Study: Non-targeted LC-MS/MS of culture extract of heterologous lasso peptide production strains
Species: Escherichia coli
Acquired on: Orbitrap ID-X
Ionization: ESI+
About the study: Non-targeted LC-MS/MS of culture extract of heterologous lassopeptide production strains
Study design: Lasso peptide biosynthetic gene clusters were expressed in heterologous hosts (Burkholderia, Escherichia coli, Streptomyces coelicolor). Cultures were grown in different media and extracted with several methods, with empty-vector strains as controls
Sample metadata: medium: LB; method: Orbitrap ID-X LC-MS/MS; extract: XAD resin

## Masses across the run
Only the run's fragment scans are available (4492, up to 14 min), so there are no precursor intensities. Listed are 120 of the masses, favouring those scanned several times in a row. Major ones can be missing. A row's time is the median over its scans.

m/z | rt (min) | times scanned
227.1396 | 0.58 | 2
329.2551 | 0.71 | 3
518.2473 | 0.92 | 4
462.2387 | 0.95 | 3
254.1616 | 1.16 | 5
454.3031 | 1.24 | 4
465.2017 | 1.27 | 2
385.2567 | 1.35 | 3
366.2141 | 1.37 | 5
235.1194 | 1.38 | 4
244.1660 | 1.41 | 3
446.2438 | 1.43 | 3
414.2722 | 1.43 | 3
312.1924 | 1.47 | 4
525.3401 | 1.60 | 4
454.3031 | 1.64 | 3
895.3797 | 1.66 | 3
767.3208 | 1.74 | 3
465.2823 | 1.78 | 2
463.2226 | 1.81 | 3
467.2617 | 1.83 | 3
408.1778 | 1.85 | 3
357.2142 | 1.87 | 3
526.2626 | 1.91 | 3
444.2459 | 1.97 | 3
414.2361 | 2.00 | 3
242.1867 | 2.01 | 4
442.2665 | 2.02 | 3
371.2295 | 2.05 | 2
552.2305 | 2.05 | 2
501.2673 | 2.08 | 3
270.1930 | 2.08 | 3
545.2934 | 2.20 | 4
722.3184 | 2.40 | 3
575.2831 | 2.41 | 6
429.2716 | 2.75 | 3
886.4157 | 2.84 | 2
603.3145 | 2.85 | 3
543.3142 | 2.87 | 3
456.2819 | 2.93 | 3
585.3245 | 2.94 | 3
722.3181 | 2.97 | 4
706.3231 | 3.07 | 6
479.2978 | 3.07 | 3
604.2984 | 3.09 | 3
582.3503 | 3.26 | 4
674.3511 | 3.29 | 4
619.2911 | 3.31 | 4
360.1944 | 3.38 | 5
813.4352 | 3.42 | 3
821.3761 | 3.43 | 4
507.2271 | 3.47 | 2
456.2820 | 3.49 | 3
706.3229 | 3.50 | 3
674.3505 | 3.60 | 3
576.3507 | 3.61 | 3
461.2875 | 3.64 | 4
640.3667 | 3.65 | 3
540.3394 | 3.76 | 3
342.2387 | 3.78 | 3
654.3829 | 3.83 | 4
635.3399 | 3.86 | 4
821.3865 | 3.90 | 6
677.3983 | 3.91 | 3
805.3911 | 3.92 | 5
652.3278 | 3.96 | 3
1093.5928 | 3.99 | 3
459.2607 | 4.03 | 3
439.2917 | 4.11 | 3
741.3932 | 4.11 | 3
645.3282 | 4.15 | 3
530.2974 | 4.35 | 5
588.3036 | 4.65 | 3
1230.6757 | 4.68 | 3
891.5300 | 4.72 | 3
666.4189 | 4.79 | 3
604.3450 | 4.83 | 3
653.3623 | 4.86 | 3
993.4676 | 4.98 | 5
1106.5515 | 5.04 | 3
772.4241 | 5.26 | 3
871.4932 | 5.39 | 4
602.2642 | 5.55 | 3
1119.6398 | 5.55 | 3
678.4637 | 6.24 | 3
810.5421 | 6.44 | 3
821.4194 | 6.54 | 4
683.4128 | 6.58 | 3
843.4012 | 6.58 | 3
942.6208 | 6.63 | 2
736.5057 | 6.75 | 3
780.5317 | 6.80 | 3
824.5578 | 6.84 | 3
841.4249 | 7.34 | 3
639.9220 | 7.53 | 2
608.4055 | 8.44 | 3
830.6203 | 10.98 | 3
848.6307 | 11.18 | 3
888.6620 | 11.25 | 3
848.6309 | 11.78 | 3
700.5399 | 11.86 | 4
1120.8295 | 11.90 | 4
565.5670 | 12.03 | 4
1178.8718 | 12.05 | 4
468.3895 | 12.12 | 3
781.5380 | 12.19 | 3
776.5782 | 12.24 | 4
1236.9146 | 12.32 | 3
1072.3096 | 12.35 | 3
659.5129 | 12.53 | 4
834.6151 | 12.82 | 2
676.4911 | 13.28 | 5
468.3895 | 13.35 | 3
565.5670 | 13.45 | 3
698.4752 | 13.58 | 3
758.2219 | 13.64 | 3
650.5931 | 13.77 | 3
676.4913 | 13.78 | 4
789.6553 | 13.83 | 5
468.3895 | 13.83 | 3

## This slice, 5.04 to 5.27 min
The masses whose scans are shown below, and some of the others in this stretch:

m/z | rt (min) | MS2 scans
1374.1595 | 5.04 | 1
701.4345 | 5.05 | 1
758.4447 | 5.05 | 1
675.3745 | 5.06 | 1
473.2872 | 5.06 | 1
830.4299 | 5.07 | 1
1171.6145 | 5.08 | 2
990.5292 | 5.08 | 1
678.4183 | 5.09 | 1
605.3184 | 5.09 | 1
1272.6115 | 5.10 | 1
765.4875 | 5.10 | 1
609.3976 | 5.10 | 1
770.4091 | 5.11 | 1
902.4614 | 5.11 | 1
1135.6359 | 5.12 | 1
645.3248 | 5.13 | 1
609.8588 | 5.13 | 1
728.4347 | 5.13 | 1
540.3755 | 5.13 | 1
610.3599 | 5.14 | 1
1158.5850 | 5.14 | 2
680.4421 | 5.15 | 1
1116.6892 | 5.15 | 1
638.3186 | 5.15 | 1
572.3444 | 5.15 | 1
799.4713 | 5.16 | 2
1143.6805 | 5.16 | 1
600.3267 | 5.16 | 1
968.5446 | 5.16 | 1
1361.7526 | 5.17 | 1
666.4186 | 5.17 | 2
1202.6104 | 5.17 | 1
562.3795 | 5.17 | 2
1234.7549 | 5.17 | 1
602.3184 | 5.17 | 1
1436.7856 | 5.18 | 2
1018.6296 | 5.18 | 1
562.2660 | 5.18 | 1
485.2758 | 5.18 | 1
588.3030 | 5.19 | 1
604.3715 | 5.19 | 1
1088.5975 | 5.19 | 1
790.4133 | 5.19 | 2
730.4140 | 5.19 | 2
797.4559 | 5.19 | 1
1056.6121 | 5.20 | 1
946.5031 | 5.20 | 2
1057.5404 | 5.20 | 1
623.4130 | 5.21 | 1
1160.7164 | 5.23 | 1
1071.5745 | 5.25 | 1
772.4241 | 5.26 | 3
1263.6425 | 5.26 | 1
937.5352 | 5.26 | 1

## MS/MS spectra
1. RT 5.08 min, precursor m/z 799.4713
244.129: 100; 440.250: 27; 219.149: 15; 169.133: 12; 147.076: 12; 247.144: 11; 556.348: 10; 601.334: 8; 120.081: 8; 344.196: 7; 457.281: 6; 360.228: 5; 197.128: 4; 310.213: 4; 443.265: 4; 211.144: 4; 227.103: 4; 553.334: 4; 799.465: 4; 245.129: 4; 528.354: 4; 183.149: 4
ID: Ion formula probably C40H63N8O9+. Another ion of the same compound would help confirm this.
Assigned peaks:
120.081 C8H10N+
147.076 C5H11N2O3+
169.133 C9H17N2O+
197.128 C10H17N2O2+
211.144 C11H19N2O2+
219.149 C13H19N2O+
244.129 C10H18N3O4+
247.144 C14H19N2O2+
310.213 C16H28N3O3+
360.228 C20H30N3O3+
440.250 C20H34N5O6+
601.334 C30H45N6O7+
799.465 precursor

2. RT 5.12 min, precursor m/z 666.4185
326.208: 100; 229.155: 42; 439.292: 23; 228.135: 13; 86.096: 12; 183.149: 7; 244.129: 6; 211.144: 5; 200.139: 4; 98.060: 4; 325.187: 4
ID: Likely formula C32H55N7O8 ([M+H]+, ion C32H56N7O8+).
Assigned peaks:
86.096 C5H12N+
183.149 C10H19N2O+
200.139 C9H18N3O2+
211.144 C11H19N2O2+
228.135 C10H18N3O3+
229.155 C11H21N2O3+
244.129 C10H18N3O4+
439.292 C22H39N4O5+

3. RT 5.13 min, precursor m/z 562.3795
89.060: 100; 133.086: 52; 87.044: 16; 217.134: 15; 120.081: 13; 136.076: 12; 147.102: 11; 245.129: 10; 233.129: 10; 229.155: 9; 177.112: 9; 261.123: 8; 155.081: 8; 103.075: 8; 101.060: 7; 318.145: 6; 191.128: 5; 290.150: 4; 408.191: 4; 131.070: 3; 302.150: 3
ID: Likely formula C25H52O12 ([M+NH4]+, ion C25H56NO12+).
Assigned peaks:
87.044 C4H7O2+
89.060 C4H9O2+
101.060 C5H9O2+
103.075 C5H11O2+
133.086 C6H13O3+
147.102 C7H15O3+
177.112 C8H17O4+
191.128 C9H19O4+
Structure candidates for C25H52O12 [M+NH4]+, most likely first:
CC(C)OCCOCCOCCOCCOCCOCCOCCOCCOCCOCCOCCO (6%)
CCOCCOCCOCCOCCOCCOCCOCCOCCOCCOCCOCCOC (5%)
CC(COCCOCCOCCOCCOCCO)OCC(C)OCC(C)OCCOCCOCCO (in silico) (4%)
something else (85%)

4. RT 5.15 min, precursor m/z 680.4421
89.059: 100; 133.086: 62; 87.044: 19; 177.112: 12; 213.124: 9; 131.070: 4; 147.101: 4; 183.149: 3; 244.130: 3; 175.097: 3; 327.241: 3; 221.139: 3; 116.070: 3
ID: Tentatively OCCOCCOCCOCCOCCOCCOCCCCOCCOCCOCCOCCOCCOCCOCCO or a related isomer (C30H62O15, [M+NH4]+).
Assigned peaks:
87.044 C4H7O2+
89.059 C4H9O2+
131.070 C6H11O3+
133.086 C6H13O3+
177.112 C8H17O4+

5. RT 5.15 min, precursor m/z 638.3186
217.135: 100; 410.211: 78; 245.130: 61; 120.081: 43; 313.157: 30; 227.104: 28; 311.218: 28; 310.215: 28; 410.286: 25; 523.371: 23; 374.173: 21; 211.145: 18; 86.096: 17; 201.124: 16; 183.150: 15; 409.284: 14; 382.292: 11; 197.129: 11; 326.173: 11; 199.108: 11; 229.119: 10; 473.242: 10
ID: Likely formula C33H43N5O8 ([M+H]+, ion C33H44N5O8+).
Assigned peaks:
86.096 C5H12N+
120.081 C8H10N+
183.150 C10H19N2O+
197.129 C10H17N2O2+
199.108 C9H15N2O3+
201.124 C9H17N2O3+
211.145 C11H19N2O2+
217.135 C13H17N2O+
311.218 C13H31N2O6+
313.157 C21H19N3+•
409.284 C26H37N2O2+
410.211 C28H28NO2+
473.242 C29H33N2O4+

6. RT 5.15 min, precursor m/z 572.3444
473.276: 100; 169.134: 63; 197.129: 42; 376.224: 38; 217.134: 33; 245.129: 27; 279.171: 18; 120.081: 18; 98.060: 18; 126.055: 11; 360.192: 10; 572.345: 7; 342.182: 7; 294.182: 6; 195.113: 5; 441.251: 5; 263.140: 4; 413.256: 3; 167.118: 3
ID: Tentatively CC(C)CC(NC(=O)C(Cc1ccccc1)NC(=O)C1CCCN1C(=O)C1CCCN1C(=O)C(N)C(C)C)C(=O)O or a related isomer (C30H45N5O6, [M+H]+).
Assigned peaks:
98.060 C5H8NO+
120.081 C8H10N+
126.055 C6H8NO2+
169.134 C9H17N2O+
195.113 C10H15N2O2+
197.129 C10H17N2O2+
217.134 C13H17N2O+
245.129 C14H17N2O2+
279.171 C15H23N2O3+
294.182 C15H24N3O3+
342.182 C19H24N3O3+
360.192 C19H26N3O4+
473.276 C25H37N4O5+
572.345 precursor

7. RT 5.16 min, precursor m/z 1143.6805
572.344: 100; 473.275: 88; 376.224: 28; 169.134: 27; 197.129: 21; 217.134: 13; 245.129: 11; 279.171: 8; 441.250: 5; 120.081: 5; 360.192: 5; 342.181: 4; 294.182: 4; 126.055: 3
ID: Ion formula C60H91N10O12+; adduct and structure open.
Assigned peaks:
120.081 C8H10N+
169.134 C9H17N2O+
197.129 C10H17N2O2+
217.134 C13H17N2O+
245.129 C14H17N2O2+
279.171 C15H23N2O3+

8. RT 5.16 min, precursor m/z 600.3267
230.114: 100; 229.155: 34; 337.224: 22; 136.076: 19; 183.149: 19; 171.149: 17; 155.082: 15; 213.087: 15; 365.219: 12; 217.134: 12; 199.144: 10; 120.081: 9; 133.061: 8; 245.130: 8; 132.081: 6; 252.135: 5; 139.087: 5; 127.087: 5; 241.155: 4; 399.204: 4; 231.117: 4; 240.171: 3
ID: By mass alone: 171.149 C9H19N2O+, 155.082 C7H11N2O2+, 136.076 C8H10NO+, 132.081 C9H10N+, 120.081 C8H10N+. Commonly read as 136.076 (tyrosine immonium), though other structures fit. No confident formula. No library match.

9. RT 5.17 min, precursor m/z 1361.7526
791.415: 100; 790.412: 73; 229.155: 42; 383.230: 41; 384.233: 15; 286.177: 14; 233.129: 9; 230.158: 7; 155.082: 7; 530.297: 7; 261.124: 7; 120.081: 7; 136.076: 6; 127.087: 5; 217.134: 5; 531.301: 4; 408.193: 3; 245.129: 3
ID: By mass alone: 155.082 C7H11N2O2+, 136.076 C8H10NO+, 120.081 C8H10N+. No confident formula. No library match.

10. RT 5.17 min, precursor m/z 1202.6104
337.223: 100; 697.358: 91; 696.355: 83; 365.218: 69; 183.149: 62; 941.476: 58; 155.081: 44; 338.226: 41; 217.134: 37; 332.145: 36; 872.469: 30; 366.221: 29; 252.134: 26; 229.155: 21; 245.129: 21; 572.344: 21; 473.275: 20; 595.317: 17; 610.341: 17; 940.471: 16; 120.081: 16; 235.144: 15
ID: By mass alone: 155.081 C7H11N2O2+, 120.081 C8H10N+. Commonly read as 120.081 (phenylalanine immonium), though other structures fit. No confident formula. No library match.

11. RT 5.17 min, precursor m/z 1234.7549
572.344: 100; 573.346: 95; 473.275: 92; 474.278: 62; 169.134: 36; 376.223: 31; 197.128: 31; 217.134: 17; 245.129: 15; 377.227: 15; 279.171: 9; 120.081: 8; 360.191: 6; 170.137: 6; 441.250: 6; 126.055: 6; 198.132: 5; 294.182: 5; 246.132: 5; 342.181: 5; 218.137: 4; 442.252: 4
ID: By mass alone: 169.134 C9H17N2O+, 126.055 C6H8NO2+, 120.081 C8H10N+. No confident formula. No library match.

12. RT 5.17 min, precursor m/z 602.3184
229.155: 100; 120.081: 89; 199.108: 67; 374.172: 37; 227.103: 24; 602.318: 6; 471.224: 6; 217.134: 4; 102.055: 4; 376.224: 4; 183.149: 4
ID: Likely formula C30H43N5O8 ([M+H]+, ion C30H44N5O8+).
Assigned peaks:
102.055 C4H8NO2+
120.081 C8H10N+
199.108 C9H15N2O3+
217.134 C13H17N2O+
227.103 C10H15N2O4+
229.155 C11H21N2O3+
374.172 C19H24N3O5+
376.224 C20H30N3O4+
471.224 C24H31N4O6+
602.318 precursor
Structure candidates for C30H43N5O8 [M+H]+, most likely first:
CCC(C)C(NC(=O)C1CCCN1C(=O)C(Cc1ccccc1)NC(=O)C1CCCN1C(=O)C(N)CCC(=O)O)C(=O)O (in silico) (9%)
CC(C)CC(NC(=O)C1CCCN1C(=O)C(Cc1ccccc1)NC(=O)C1CCCN1C(=O)C(N)CCC(=O)O)C(=O)O (in silico) (4%)
something else (87%)

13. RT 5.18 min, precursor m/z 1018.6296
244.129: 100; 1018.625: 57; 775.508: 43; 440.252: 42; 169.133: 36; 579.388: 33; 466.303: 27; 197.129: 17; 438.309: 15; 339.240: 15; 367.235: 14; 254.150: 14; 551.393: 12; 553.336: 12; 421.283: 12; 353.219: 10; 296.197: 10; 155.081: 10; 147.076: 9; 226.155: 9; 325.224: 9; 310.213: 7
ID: By mass alone: 169.133 C9H17N2O+, 155.081 C7H11N2O2+, 147.076 C5H11N2O3+. No confident formula. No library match.

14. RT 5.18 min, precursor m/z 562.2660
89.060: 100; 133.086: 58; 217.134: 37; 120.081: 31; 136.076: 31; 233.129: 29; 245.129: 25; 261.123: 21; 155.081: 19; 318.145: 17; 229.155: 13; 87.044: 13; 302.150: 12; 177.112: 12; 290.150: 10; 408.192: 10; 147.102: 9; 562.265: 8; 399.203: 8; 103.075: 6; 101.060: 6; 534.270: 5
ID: Likely formula C30H35N5O6 ([M+H]+, ion C30H36N5O6+).
Assigned peaks:
87.044 C4H7O2+
101.060 C5H9O2+
103.075 C5H11O2+
120.081 C8H10N+
136.076 C8H10NO+
147.102 C7H15O3+
155.081 C7H11N2O2+
217.134 C13H17N2O+
229.155 C11H21N2O3+
233.129 C13H17N2O2+
245.129 C14H17N2O2+
261.123 C14H17N2O3+
290.150 C15H20N3O3+
302.150 C16H20N3O3+
318.145 C16H20N3O4+
399.203 C21H27N4O4+
408.192 C23H26N3O4+
534.270 C29H36N5O5+
562.265 precursor

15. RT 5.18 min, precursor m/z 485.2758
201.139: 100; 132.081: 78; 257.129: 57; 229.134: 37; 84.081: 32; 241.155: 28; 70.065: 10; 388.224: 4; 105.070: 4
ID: Likely formula C26H36N4O5 ([M+H]+, ion C26H37N4O5+).
Assigned peaks:
70.065 C4H8N+
84.081 C5H10N+
132.081 C9H10N+
201.139 C13H17N2+
229.134 C14H17N2O+
241.155 C12H21N2O3+
257.129 C15H17N2O2+

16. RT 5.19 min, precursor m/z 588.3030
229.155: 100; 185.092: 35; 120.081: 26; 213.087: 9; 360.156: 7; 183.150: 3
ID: By mass alone: 120.081 C8H10N+. Commonly read as 120.081 (phenylalanine immonium), though other structures fit. No confident formula. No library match.

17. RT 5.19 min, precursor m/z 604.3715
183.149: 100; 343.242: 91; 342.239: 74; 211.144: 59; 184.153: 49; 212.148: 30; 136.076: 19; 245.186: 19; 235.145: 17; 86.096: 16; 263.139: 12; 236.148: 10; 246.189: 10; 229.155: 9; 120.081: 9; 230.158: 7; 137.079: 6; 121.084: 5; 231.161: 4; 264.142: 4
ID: Likely formula C31H49N5O7 ([M+H]+, ion C31H50N5O7+).
Assigned peaks:
86.096 C5H12N+
120.081 C8H10N+
136.076 C8H10NO+
183.149 C10H19N2O+
211.144 C11H19N2O2+
229.155 C11H21N2O3+
235.145 C13H19N2O2+
245.186 C12H25N2O3+
263.139 C14H19N2O3+
342.239 C17H32N3O4+

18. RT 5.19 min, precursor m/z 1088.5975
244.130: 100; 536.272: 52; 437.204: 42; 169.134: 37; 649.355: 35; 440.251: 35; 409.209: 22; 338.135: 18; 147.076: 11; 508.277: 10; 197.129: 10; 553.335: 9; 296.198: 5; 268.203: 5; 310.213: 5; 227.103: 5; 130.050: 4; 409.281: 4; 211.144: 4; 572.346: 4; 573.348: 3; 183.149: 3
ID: By mass alone: 169.134 C9H17N2O+, 147.076 C5H11N2O3+. No confident formula. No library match.

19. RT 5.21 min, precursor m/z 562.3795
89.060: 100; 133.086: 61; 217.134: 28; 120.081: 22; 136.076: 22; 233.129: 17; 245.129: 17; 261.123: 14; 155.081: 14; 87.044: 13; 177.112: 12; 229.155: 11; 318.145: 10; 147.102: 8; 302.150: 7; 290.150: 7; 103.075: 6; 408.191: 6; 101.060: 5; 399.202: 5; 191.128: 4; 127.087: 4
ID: Ion formula C25H56NO12+; adduct and structure open. Class: Organooxygen compounds. This scan alone may not settle the call.
Assigned peaks:
87.044 C4H7O2+
89.060 C4H9O2+
101.060 C5H9O2+
103.075 C5H11O2+
133.086 C6H13O3+
147.102 C7H15O3+
177.112 C8H17O4+
191.128 C9H19O4+

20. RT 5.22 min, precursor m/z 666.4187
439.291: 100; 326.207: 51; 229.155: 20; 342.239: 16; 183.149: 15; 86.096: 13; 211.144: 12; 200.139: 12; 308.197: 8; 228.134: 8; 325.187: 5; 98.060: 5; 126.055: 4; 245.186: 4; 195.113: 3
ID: Ion formula probably C32H56N7O8+.
Assigned peaks:
86.096 C5H12N+
98.060 C5H8NO+
126.055 C6H8NO2+
183.149 C10H19N2O+
200.139 C9H18N3O2+
211.144 C11H19N2O2+
228.134 C10H18N3O3+
229.155 C11H21N2O3+
245.186 C12H25N2O3+
308.197 C16H26N3O3+
326.207 C16H28N3O4+
439.291 C22H39N4O5+

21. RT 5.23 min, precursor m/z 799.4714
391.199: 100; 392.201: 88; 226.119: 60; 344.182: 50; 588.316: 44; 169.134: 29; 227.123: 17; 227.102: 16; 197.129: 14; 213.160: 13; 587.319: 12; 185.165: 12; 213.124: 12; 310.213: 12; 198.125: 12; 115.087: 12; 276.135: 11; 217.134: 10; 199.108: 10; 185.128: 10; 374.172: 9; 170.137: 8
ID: Likely formula C40H62N8O9 ([M+H]+, ion C40H63N8O9+). This scan alone may not settle the call.
Assigned peaks:
115.087 C5H11N2O+
169.134 C9H17N2O+
185.128 C9H17N2O2+
185.165 C10H21N2O+
197.129 C10H17N2O2+
199.108 C9H15N2O3+
213.124 C10H17N2O3+
213.160 C11H21N2O2+
217.134 C13H17N2O+
226.119 C10H16N3O3+
227.102 C10H15N2O4+
276.135 C14H18N3O3+
310.213 C16H28N3O3+

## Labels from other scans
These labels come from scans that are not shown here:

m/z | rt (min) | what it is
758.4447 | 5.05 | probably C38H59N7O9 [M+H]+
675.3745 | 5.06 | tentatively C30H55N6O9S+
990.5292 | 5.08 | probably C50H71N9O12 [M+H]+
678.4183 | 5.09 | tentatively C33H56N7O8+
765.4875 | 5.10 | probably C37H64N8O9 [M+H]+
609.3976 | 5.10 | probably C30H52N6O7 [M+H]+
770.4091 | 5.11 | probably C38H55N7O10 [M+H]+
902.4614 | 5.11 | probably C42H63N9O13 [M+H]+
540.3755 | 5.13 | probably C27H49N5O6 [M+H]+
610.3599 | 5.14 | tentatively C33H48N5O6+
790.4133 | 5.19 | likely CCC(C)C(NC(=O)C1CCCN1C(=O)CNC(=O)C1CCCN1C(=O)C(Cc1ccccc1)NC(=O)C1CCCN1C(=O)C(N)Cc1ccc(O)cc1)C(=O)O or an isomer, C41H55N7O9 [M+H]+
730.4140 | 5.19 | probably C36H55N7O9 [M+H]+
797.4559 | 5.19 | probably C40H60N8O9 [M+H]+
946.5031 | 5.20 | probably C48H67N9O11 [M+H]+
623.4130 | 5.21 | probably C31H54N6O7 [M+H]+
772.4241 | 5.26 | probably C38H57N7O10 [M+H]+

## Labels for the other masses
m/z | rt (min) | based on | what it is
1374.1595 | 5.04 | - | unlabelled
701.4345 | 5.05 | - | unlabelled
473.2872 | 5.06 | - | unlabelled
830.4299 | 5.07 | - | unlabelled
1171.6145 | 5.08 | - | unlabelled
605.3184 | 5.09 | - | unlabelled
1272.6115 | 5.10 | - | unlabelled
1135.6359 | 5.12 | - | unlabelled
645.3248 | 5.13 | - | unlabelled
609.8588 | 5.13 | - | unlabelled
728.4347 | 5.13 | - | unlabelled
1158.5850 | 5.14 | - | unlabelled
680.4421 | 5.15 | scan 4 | tentatively OCCOCCOCCOCCOCCOCCOCCCCOCCOCCOCCOCCOCCOCCOCCO or an isomer, C30H62O15 [M+NH4]+, usually a lab contaminant
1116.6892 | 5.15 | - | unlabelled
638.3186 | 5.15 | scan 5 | probably C33H43N5O8 [M+H]+
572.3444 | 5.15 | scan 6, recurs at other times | tentatively CC(C)CC(NC(=O)C(Cc1ccccc1)NC(=O)C1CCCN1C(=O)C1CCCN1C(=O)C(N)C(C)C)C(=O)O or an isomer, C30H45N5O6 [M+H]+ (perhaps background, or a peak's tail)
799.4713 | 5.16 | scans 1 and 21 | probably C40H62N8O9 [M+H]+
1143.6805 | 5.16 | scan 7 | C60H91N10O12+
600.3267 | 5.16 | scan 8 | unlabelled
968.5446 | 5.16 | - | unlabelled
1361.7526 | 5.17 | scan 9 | unlabelled
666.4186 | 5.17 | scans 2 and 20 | probably C32H55N7O8 [M+H]+
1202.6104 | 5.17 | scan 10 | unlabelled
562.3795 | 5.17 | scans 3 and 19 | probably C25H52O12 [M+NH4]+
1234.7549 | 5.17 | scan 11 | unlabelled
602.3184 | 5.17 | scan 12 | probably C30H43N5O8 [M+H]+
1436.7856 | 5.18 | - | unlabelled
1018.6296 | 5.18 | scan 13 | unlabelled
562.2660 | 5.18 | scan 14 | probably C30H35N5O6 [M+H]+
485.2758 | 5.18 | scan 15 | probably C26H36N4O5 [M+H]+
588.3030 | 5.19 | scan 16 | unlabelled
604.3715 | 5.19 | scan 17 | probably C31H49N5O7 [M+H]+
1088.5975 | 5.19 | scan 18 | unlabelled
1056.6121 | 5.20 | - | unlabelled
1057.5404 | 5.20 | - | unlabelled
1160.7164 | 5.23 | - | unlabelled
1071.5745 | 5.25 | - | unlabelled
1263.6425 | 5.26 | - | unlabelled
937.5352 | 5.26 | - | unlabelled